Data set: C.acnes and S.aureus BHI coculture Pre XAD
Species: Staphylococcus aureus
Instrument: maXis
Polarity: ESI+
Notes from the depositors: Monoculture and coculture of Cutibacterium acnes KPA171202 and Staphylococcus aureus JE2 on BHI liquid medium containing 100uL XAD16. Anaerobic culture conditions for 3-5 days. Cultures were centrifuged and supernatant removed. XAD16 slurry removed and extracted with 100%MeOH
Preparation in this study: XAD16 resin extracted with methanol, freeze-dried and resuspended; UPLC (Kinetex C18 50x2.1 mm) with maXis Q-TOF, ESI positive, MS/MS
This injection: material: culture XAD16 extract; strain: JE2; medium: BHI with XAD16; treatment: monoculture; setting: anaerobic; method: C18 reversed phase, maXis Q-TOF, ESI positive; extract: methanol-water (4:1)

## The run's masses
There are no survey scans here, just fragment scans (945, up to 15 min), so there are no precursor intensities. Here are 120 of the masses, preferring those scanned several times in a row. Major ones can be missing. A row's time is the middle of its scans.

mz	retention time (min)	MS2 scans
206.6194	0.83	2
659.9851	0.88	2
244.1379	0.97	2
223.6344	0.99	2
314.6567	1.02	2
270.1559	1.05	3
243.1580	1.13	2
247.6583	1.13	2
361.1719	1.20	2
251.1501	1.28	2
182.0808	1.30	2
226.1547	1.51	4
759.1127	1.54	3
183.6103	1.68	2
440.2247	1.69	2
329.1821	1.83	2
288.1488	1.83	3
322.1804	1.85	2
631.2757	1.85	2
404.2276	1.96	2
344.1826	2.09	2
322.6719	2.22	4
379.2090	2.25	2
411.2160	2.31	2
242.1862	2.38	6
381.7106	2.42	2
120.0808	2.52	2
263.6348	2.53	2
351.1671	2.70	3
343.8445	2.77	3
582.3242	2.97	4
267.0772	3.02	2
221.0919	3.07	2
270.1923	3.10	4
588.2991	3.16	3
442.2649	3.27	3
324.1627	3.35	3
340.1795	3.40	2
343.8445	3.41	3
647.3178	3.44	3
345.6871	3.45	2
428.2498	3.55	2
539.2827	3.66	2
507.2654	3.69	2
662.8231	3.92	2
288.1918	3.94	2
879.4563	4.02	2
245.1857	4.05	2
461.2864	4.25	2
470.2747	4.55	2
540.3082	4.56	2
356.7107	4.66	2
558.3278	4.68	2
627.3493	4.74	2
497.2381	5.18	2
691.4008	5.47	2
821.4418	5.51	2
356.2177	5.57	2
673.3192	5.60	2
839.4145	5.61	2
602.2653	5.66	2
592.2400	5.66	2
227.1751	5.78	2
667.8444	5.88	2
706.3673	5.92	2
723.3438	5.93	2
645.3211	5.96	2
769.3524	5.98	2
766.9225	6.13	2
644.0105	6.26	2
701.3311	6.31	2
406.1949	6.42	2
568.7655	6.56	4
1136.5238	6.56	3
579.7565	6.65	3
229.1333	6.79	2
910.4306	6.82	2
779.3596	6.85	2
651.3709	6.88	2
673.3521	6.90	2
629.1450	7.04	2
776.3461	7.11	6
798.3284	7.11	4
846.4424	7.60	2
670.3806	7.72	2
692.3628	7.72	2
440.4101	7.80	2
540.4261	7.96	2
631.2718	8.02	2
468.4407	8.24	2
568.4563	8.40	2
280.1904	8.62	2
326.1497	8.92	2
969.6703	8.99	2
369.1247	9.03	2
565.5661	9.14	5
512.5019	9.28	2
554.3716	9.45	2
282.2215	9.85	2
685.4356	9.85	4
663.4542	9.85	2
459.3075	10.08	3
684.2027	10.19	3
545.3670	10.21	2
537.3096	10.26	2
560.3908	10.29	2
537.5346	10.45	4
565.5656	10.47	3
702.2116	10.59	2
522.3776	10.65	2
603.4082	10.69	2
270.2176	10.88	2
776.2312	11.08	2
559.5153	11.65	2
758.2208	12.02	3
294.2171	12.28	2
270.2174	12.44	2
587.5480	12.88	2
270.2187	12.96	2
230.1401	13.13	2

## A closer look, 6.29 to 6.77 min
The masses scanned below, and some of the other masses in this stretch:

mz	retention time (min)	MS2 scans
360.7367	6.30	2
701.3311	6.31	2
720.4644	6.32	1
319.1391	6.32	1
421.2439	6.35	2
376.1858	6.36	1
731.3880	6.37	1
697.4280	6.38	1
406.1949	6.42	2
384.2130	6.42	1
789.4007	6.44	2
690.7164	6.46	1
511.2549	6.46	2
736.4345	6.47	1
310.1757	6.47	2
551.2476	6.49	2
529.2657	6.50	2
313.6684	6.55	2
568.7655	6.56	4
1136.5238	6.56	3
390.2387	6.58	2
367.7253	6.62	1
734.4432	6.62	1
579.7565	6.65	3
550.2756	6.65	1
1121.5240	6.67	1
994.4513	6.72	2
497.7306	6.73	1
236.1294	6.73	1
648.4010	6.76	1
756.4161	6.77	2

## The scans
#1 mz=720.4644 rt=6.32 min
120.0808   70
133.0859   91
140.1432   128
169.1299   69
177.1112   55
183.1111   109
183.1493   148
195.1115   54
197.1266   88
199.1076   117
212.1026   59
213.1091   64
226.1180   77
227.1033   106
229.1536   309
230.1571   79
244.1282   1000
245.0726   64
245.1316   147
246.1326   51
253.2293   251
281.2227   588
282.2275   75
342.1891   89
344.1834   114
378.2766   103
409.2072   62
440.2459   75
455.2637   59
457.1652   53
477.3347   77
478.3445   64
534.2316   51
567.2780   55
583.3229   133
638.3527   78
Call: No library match. No formula scored well. Fragments with one fitting formula: 140.1432 C9H18N+, 133.0859 C6H13O3+, 120.0808 C8H10N+.

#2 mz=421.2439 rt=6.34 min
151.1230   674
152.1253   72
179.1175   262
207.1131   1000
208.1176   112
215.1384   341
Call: Likely formula C21H32N4O5 ([M+H]+, ion C21H33N4O5+). Confidence 0.83. Likely class: Carboxylic acids and derivatives.
Assigned peaks:
  m/z 151.1230 C9H15N2+
  m/z 179.1175 C10H15N2O+
  m/z 207.1131 C11H15N2O2+
  m/z 215.1384 C10H19N2O3+

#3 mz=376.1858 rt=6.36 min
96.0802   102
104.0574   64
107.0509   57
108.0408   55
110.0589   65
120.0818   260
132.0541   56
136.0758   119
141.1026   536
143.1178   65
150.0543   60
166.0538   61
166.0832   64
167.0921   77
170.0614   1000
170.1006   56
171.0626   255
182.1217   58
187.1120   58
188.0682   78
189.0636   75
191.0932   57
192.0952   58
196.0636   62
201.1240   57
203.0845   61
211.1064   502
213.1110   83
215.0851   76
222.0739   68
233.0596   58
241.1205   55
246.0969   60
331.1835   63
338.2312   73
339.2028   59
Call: Ion formula probably C19H26N3O5+. This scan alone may not settle the call.

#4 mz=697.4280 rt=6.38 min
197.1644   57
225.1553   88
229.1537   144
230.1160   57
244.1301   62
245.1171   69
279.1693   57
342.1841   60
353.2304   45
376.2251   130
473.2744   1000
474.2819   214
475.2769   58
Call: Likely formula C37H56N6O7 ([M+H]+, ion C37H57N6O7+). Confidence 0.91. Likely class: Polypeptides.
Assigned peaks:
  m/z 197.1644 C11H21N2O+
  m/z 225.1553 C7H21N4O4+
  m/z 229.1537 C11H21N2O3+
  m/z 245.1171 C15H17O3+
  m/z 279.1693 C15H23N2O3+
  m/z 342.1841 C24H24NO+
  m/z 473.2744 C25H37N4O5+
  m/z 474.2819 C27H40NO6+

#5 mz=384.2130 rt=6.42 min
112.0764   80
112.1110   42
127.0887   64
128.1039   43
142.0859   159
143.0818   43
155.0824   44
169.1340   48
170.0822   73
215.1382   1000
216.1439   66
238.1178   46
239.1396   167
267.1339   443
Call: Likely formula C18H29N3O6 ([M+H]+, ion C18H30N3O6+). Confidence 0.94.
Assigned peaks:
  m/z 112.0764 C6H10NO+
  m/z 142.0859 C7H12NO2+
  m/z 143.0818 C6H11N2O2+
  m/z 155.0824 C7H11N2O2+
  m/z 169.1340 C9H17N2O+
  m/z 215.1382 C10H19N2O3+
  m/z 238.1178 C11H16N3O3+
  m/z 239.1396 C12H19N2O3+
  m/z 267.1339 C13H19N2O4+

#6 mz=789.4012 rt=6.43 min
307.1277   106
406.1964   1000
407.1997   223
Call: Comes out with scan 5, and the two masses fit one molecule, C18H29N3O6, as [M+H]+ there and [2M+Na]+ here. That would make the ion C36H58N6NaO12+.

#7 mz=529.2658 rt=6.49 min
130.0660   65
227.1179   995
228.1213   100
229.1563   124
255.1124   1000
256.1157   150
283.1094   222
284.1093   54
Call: Ion formula probably C27H37N4O7+. Another ion of the same compound would help confirm this. Confidence 0.90.
Assigned peaks:
  m/z 130.0660 C9H8N+
  m/z 227.1179 C14H15N2O+
  m/z 229.1563 C14H19N3+•
  m/z 255.1124 C15H15N2O2+
  m/z 283.1094 C19H13N3+•

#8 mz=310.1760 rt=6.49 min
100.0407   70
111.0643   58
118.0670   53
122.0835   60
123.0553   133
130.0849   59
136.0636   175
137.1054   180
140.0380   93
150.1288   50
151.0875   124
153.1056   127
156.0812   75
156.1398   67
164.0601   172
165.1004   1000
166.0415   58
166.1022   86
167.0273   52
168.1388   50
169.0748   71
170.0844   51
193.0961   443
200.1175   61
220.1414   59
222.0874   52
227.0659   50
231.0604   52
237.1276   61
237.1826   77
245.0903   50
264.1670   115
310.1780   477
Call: Likely formula C15H23N3O4 ([M+H]+, ion C15H24N3O4+). This scan alone may not settle the call. Confidence 0.78.
Possible structures for C15H25N3O5 [M+H-H2O]+ (probability):
  Zelquistinel, CC(O)C(C(N)=O)N1CC2(CCCN2C(=O)OC(C)(C)C)C1=O (0.11)
  something else (0.89)
Assigned peaks:
  m/z 123.0553 C6H7N2O+
  m/z 136.0636 C7H8N2O+•
  m/z 156.0812 C11H10N+
  m/z 168.1388 C10H18NO+
  m/z 193.0961 C10H13N2O2+
  m/z 200.1175 C12H14N3+
  m/z 222.0874 C10H12N3O3+
  m/z 310.1780 C15H24N3O4+ (precursor)

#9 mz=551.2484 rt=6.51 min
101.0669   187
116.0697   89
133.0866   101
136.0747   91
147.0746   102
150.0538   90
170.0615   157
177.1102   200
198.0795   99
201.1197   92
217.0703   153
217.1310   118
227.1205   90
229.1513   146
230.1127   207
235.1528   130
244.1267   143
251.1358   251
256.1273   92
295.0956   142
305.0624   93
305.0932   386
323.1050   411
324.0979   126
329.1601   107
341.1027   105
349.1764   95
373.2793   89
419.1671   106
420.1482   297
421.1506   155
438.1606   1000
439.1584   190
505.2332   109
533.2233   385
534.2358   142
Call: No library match. No formula scored well. Fragments with one fitting formula: 133.0866 C6H13O3+, 116.0697 C5H10NO2+.

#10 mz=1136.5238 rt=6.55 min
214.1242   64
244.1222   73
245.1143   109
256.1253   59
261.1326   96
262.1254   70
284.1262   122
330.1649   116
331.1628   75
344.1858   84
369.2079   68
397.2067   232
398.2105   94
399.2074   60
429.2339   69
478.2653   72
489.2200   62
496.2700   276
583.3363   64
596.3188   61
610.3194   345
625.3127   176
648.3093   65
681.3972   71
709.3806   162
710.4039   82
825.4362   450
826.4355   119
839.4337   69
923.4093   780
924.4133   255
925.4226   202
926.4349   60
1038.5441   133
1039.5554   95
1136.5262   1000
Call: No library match. No formula scored well. Neutral losses: H3PO4 to 1038.5441.

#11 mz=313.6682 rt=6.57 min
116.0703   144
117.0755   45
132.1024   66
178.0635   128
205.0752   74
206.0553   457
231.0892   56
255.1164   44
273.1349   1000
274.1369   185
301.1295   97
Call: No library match. No formula scored well.

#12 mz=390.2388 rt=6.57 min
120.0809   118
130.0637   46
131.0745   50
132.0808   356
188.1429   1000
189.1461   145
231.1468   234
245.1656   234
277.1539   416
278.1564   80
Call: Ion formula probably C21H32N3O4+. Confidence 0.78.
Assigned peaks:
  m/z 120.0809 C8H10N+
  m/z 132.0808 C9H10N+
  m/z 188.1429 C13H18N+
  m/z 245.1656 C15H21N2O+
  m/z 277.1539 C15H21N2O3+

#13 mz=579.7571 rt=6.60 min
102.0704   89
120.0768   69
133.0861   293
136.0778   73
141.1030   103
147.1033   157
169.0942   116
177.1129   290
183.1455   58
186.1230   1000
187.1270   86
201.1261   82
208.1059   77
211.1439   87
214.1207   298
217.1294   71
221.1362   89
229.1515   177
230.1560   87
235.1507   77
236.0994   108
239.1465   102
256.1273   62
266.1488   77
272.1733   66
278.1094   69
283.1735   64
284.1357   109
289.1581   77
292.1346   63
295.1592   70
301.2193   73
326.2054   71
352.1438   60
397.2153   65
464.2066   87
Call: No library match. No formula scored well. Fragments with one fitting formula: 141.1030 C7H13N2O+, 133.0861 C6H13O3+. Possible markers: 133.0861 (polyethylene glycol unit).

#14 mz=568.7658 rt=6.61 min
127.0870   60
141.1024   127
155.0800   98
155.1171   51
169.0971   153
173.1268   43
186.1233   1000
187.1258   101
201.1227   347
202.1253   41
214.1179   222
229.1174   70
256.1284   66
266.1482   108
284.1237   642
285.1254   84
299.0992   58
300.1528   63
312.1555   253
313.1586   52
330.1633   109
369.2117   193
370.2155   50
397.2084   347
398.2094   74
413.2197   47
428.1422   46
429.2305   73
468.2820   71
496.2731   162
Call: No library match. No formula scored well. Fragments with one fitting formula: 141.1024 C7H13N2O+, 127.0870 C6H11N2O+.

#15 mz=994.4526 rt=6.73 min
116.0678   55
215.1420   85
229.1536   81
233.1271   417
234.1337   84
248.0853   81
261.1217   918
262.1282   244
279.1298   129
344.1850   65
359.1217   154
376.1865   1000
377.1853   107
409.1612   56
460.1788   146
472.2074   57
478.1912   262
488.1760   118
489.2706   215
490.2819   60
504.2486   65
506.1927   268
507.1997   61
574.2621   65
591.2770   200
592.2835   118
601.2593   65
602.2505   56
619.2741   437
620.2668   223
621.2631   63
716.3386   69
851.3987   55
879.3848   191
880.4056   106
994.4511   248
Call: Ion formula probably C47H64N9O15+. Confidence 0.61.
Assigned peaks:
  m/z 215.1420 C15H19O+
  m/z 229.1536 C11H21N2O3+
  m/z 377.1853 C23H25N2O3+
  m/z 879.3848 C42H55N8O13+
  m/z 994.4511 C47H64N9O15+ (precursor)

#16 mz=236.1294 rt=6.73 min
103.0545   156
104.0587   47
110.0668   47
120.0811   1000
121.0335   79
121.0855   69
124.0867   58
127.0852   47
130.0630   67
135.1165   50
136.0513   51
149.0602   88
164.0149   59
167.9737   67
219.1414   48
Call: C13H17NO3, [M+H]+: Phe-C4:0 or an isomer (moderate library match). CCCC(=O)NC(Cc1ccccc1)C(=O)O.
Assigned peaks:
  m/z 103.0545 C8H7+
  m/z 120.0811 C8H10N+
  m/z 149.0602 C9H9O2+

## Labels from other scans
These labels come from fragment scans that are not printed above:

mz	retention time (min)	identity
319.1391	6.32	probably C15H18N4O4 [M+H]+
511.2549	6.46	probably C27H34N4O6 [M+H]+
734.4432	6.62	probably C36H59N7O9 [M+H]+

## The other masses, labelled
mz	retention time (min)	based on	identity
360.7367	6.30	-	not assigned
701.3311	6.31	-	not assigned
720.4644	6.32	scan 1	not assigned
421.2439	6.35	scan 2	probably C21H32N4O5 [M+H]+
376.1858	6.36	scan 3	tentatively C19H26N3O5+
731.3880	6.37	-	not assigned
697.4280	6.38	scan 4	probably C37H56N6O7 [M+H]+
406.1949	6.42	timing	probably [M+Na]+ of the molecule that gives 384.2130 (C18H29N3O6)
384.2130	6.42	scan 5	probably C18H29N3O6 [M+H]+
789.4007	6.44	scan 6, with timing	probably [2M+Na]+ of the molecule that gives 384.2130 (C18H29N3O6)
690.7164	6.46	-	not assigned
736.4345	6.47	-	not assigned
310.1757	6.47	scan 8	probably C15H23N3O4 [M+H]+
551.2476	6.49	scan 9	not assigned
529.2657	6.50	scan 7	tentatively C27H37N4O7+
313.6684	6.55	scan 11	not assigned
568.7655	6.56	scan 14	not assigned
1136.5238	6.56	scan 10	not assigned
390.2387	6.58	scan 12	tentatively C21H32N3O4+
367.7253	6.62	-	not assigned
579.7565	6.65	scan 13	not assigned
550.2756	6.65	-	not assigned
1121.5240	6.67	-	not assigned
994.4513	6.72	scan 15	tentatively C47H64N9O15+
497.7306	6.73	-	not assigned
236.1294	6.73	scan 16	tentatively Phe-C4:0 or an isomer, C13H17NO3 [M+H]+
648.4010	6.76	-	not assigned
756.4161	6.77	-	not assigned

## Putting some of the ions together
- At 6.42 min, 3 masses probably come from one molecule, C18H29N3O6: 384.2130 [M+H]+, 406.1949 [M+Na]+ and 789.4007 [2M+Na]+.